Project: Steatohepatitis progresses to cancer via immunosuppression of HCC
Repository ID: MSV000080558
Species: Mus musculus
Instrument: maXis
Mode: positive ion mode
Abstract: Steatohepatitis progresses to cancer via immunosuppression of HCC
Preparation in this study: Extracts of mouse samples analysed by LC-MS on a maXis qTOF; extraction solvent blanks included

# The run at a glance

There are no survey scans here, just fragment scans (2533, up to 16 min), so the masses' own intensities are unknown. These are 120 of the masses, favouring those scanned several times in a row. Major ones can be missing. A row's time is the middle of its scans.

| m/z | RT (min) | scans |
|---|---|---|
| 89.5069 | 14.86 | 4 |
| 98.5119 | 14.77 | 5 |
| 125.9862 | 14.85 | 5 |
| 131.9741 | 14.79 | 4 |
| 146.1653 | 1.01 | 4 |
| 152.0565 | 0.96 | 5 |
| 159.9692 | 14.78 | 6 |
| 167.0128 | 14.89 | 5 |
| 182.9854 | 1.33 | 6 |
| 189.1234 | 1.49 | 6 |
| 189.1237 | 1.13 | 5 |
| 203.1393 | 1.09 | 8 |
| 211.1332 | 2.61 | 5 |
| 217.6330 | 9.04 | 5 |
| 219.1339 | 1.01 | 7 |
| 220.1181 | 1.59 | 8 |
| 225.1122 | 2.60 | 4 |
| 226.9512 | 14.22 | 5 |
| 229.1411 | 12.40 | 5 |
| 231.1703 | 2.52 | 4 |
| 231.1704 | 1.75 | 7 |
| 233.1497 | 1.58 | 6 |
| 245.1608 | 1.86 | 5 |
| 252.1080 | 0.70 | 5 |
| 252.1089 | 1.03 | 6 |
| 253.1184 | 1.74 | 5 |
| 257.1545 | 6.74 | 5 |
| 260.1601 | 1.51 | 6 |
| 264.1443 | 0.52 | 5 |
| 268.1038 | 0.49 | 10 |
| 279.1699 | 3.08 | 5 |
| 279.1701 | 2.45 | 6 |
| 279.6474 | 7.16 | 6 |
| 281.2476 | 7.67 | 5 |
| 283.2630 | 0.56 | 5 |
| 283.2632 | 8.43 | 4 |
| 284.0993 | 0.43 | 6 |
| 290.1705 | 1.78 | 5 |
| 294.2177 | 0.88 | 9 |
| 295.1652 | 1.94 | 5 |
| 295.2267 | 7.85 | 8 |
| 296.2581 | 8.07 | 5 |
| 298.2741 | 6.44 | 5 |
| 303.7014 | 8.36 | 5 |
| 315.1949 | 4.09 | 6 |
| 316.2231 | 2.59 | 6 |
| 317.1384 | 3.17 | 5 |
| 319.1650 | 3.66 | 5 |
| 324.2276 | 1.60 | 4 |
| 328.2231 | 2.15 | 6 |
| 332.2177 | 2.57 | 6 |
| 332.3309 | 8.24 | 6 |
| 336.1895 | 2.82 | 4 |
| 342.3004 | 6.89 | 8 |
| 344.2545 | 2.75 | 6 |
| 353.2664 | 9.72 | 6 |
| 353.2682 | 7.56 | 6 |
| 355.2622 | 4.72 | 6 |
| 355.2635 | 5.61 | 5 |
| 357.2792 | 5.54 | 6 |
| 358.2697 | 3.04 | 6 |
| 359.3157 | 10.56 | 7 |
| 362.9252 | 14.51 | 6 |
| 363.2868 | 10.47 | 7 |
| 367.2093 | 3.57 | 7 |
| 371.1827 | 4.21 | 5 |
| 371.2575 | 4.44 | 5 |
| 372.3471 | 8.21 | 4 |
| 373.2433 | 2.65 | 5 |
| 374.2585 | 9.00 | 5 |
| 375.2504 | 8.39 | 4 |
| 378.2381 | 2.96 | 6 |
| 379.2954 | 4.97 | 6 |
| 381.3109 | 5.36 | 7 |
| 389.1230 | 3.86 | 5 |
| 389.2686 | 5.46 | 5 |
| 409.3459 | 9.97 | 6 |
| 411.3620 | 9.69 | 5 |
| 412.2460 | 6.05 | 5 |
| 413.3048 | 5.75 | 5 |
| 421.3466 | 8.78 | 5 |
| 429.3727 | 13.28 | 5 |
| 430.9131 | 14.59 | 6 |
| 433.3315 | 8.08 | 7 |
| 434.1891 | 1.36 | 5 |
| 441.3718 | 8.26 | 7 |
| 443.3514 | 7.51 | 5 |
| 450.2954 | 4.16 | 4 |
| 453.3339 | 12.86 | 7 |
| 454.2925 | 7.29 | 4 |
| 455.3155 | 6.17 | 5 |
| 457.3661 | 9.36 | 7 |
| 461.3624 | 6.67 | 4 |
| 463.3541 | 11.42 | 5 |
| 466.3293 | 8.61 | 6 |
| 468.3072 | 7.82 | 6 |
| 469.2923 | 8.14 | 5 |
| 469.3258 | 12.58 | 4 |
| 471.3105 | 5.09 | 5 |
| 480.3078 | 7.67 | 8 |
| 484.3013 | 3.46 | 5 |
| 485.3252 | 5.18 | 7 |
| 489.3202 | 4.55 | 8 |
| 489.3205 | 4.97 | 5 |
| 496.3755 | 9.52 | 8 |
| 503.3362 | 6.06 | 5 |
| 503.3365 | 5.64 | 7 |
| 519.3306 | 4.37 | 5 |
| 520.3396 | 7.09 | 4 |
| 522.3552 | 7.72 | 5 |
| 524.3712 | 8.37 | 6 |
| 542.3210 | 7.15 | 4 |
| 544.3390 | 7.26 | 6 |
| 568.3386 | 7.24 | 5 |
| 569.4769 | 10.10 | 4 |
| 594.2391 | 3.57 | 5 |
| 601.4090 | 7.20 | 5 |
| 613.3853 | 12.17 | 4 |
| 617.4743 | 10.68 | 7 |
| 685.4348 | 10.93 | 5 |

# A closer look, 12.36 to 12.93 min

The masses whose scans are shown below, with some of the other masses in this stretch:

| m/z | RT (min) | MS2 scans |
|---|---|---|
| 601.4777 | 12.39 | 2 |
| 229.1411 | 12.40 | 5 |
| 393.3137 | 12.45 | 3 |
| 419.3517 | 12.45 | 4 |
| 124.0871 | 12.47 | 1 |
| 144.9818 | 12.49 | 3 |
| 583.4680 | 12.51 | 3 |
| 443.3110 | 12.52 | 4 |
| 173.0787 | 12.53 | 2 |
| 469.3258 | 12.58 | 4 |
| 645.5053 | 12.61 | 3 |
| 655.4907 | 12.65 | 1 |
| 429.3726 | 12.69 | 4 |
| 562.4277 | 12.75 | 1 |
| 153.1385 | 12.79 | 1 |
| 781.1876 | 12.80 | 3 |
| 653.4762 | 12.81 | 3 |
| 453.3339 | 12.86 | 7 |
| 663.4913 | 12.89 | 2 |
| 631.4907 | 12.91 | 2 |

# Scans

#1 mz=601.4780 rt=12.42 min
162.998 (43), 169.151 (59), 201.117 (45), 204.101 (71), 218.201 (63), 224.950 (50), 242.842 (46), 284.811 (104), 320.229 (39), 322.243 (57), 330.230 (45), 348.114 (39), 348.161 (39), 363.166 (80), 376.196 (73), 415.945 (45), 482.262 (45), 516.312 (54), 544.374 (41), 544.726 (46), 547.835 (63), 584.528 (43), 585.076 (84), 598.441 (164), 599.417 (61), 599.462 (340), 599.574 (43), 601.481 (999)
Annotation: Best ion formula, uncertain: C38H65O5+. This scan alone may not settle the call.

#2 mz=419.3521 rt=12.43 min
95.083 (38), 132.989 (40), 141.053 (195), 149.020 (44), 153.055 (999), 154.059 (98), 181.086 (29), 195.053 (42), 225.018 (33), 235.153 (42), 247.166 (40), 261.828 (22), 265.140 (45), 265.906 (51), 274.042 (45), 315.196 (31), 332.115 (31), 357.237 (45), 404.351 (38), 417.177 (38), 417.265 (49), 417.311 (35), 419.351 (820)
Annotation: Best ion formula, uncertain: C27H47O3+. This scan alone may not settle the call. Confidence 0.71.
Fragment ions:
- m/z 419.351 C27H47O3+ precursor
- m/z 153.055 C8H9O3+
- m/z 141.053 C7H9O3+

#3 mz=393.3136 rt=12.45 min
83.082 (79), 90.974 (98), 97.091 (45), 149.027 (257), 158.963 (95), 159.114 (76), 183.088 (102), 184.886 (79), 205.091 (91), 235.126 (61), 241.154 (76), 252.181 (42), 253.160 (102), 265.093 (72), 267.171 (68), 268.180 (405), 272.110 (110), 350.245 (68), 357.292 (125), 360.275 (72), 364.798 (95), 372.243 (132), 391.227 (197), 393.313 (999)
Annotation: Best ion formula, uncertain: C28H41O+. This scan alone may not settle the call.

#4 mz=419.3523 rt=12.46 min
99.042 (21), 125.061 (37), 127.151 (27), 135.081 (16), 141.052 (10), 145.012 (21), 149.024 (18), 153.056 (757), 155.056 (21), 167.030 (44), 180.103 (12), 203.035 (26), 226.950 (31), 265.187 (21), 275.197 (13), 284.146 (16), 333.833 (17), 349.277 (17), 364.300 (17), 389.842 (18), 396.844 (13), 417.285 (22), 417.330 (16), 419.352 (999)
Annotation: Best ion formula, uncertain: C27H47O3+. Confidence 0.61.
Chance of each structure for C27H46O3 [M+H]+:
- methyl 4-nonadecoxybenzoate, CCCCCCCCCCCCCCCCCCCOc1ccc(C(=O)OC)cc1 (0.13)
- none of these (0.87)
Fragment ions:
- m/z 419.352 C27H47O3+ precursor
- m/z 153.056 C8H9O3+
- m/z 125.061 C7H9O2+

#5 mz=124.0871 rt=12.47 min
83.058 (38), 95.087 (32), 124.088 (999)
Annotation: The ion is C6H10N3+. This scan alone may not settle the call.

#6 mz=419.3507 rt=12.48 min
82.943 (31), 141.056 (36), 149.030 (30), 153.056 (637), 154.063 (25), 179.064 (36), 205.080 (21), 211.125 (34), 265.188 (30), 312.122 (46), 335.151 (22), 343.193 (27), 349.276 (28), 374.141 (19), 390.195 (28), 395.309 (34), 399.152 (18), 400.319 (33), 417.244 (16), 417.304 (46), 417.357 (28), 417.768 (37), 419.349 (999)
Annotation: Ion C27H47O3+, likely [M+H]+ of C27H46O3; structure open. This scan alone may not settle the call. Confidence 0.78.
Fragment ions:
- m/z 419.349 C27H47O3+ precursor
- m/z 349.276 C22H37O3+ (C5H10 lost)
- m/z 153.056 C8H9O3+

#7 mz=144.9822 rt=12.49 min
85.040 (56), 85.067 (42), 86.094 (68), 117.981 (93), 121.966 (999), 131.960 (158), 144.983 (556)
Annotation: Reads as inorganic or metal-containing ion. Confidence 0.80.

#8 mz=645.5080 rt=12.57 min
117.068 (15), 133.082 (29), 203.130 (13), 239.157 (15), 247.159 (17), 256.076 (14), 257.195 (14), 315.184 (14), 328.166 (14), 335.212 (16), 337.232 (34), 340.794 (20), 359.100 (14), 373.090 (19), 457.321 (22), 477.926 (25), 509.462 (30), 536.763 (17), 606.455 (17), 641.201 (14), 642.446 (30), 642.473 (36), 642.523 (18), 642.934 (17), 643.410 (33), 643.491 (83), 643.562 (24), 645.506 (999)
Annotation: Best ion formula, uncertain: C40H69O6+. This scan alone may not settle the call.

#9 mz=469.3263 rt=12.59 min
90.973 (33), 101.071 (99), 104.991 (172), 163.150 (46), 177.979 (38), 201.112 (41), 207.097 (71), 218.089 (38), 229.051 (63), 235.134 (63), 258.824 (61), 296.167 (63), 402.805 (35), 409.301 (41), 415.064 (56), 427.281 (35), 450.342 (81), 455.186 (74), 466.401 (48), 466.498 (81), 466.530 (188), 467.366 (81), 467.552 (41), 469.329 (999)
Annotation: Losses from the precursor: C3H6 to 427.281. Low-mass fragments fit 101.071 C4H9N2O+. Formula: undetermined. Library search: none.

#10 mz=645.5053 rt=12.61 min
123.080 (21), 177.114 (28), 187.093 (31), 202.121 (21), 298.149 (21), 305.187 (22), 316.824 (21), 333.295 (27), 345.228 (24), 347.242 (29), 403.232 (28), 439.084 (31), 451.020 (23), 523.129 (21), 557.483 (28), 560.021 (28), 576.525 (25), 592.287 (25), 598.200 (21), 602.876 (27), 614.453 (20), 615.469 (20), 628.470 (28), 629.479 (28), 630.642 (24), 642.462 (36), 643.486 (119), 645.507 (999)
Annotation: Best ion formula, uncertain: C40H69O6+. This scan alone may not settle the call.

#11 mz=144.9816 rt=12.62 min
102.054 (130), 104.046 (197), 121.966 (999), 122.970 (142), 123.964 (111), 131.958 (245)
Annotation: Reads as inorganic or metal-containing ion. Confidence 0.80.

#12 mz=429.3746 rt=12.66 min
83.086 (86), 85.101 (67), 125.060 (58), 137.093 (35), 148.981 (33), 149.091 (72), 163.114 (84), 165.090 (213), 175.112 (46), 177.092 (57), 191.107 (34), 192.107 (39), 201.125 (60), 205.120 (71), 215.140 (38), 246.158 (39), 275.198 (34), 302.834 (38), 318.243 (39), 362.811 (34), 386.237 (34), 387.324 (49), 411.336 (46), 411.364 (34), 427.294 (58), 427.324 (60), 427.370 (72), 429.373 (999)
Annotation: Best ion formula, uncertain: C29H49O2+.

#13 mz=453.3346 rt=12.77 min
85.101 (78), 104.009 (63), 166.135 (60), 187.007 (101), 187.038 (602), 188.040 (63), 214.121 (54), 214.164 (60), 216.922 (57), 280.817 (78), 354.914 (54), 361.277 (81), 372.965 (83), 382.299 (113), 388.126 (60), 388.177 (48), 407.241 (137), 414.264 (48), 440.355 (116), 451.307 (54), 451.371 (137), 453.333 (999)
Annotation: Best ion formula, uncertain: C30H45O3+. This scan alone may not settle the call.

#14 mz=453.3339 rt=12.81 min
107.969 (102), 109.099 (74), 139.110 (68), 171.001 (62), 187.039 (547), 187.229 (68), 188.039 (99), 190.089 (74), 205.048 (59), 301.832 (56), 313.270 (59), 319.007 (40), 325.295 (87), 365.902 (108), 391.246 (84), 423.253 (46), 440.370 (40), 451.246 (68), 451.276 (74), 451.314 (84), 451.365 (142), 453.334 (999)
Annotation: Best ion formula, uncertain: C30H45O3+. This scan alone may not settle the call.

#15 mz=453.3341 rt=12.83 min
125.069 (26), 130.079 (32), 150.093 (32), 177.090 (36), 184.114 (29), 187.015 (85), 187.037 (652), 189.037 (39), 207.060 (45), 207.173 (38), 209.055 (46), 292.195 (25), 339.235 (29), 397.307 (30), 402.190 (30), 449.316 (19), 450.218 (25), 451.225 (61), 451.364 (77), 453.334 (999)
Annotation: Best ion formula, uncertain: C30H45O3+. This scan alone may not settle the call. Confidence 0.70.
Fragment ions:
- m/z 453.334 C30H45O3+ precursor
- m/z 397.307 C27H41O2+ (C3H4O lost)
- m/z 339.235 C23H31O2+
- m/z 207.173 C14H23O+
- m/z 187.037 C11H7O3+
- m/z 177.090 C11H13O2+

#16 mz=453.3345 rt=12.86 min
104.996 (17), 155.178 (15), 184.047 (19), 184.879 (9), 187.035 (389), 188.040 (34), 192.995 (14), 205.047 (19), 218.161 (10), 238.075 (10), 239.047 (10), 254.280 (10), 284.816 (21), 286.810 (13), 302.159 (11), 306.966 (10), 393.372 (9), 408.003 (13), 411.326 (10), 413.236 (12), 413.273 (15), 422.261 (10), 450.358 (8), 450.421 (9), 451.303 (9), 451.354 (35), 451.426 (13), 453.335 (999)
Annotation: Best ion formula, uncertain: C30H45O3+. This scan alone may not settle the call.

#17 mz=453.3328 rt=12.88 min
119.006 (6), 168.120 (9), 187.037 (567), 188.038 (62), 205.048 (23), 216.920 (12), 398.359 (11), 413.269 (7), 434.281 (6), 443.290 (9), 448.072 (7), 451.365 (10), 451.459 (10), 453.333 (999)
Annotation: Best ion formula, uncertain: C30H45O3+. This scan alone may not settle the call. Confidence 0.69.
Fragment ions:
- m/z 453.333 C30H45O3+ precursor
- m/z 187.037 C11H7O3+

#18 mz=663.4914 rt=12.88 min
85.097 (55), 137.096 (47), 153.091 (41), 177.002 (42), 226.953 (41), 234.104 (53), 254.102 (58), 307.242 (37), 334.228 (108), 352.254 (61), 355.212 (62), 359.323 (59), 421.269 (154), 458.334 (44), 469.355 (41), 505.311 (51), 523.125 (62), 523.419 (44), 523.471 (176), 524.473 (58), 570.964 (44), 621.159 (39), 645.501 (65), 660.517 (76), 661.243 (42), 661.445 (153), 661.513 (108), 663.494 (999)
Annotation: Best ion formula, uncertain: C36H72O8P+. This scan alone may not settle the call.

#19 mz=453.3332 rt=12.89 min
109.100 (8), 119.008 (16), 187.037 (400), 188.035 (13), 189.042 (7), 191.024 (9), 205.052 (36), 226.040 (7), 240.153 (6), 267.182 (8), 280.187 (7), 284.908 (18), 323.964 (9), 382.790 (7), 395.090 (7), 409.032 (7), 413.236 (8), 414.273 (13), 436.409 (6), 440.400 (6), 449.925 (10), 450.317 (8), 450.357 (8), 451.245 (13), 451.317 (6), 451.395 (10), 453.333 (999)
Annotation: Best ion formula, uncertain: C30H45O3+. This scan alone may not settle the call.

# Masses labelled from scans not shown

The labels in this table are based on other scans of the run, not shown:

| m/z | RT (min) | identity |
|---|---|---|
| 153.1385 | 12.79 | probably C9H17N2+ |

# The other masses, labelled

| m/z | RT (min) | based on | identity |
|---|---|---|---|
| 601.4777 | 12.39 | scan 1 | tentatively C38H65O5+ |
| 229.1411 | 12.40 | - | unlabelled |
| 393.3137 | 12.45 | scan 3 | tentatively C28H41O+ |
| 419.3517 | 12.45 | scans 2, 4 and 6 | probably C27H46O3 [M+H]+ |
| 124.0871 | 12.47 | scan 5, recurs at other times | probably C6H10N3+ (perhaps background, or a peak's tail) |
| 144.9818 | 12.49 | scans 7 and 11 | probably an inorganic or metal-containing ion |
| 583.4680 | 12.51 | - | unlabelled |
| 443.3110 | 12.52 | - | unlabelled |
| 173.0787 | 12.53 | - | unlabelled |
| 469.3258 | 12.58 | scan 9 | unlabelled |
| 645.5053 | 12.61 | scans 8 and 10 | tentatively C40H69O6+ |
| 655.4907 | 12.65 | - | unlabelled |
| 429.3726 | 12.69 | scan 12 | tentatively C29H49O2+ |
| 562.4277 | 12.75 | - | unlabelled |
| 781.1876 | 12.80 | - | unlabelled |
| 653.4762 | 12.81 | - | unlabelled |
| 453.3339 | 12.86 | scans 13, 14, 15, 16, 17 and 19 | tentatively C30H45O3+ |
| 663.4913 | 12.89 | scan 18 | tentatively C36H72O8P+ |
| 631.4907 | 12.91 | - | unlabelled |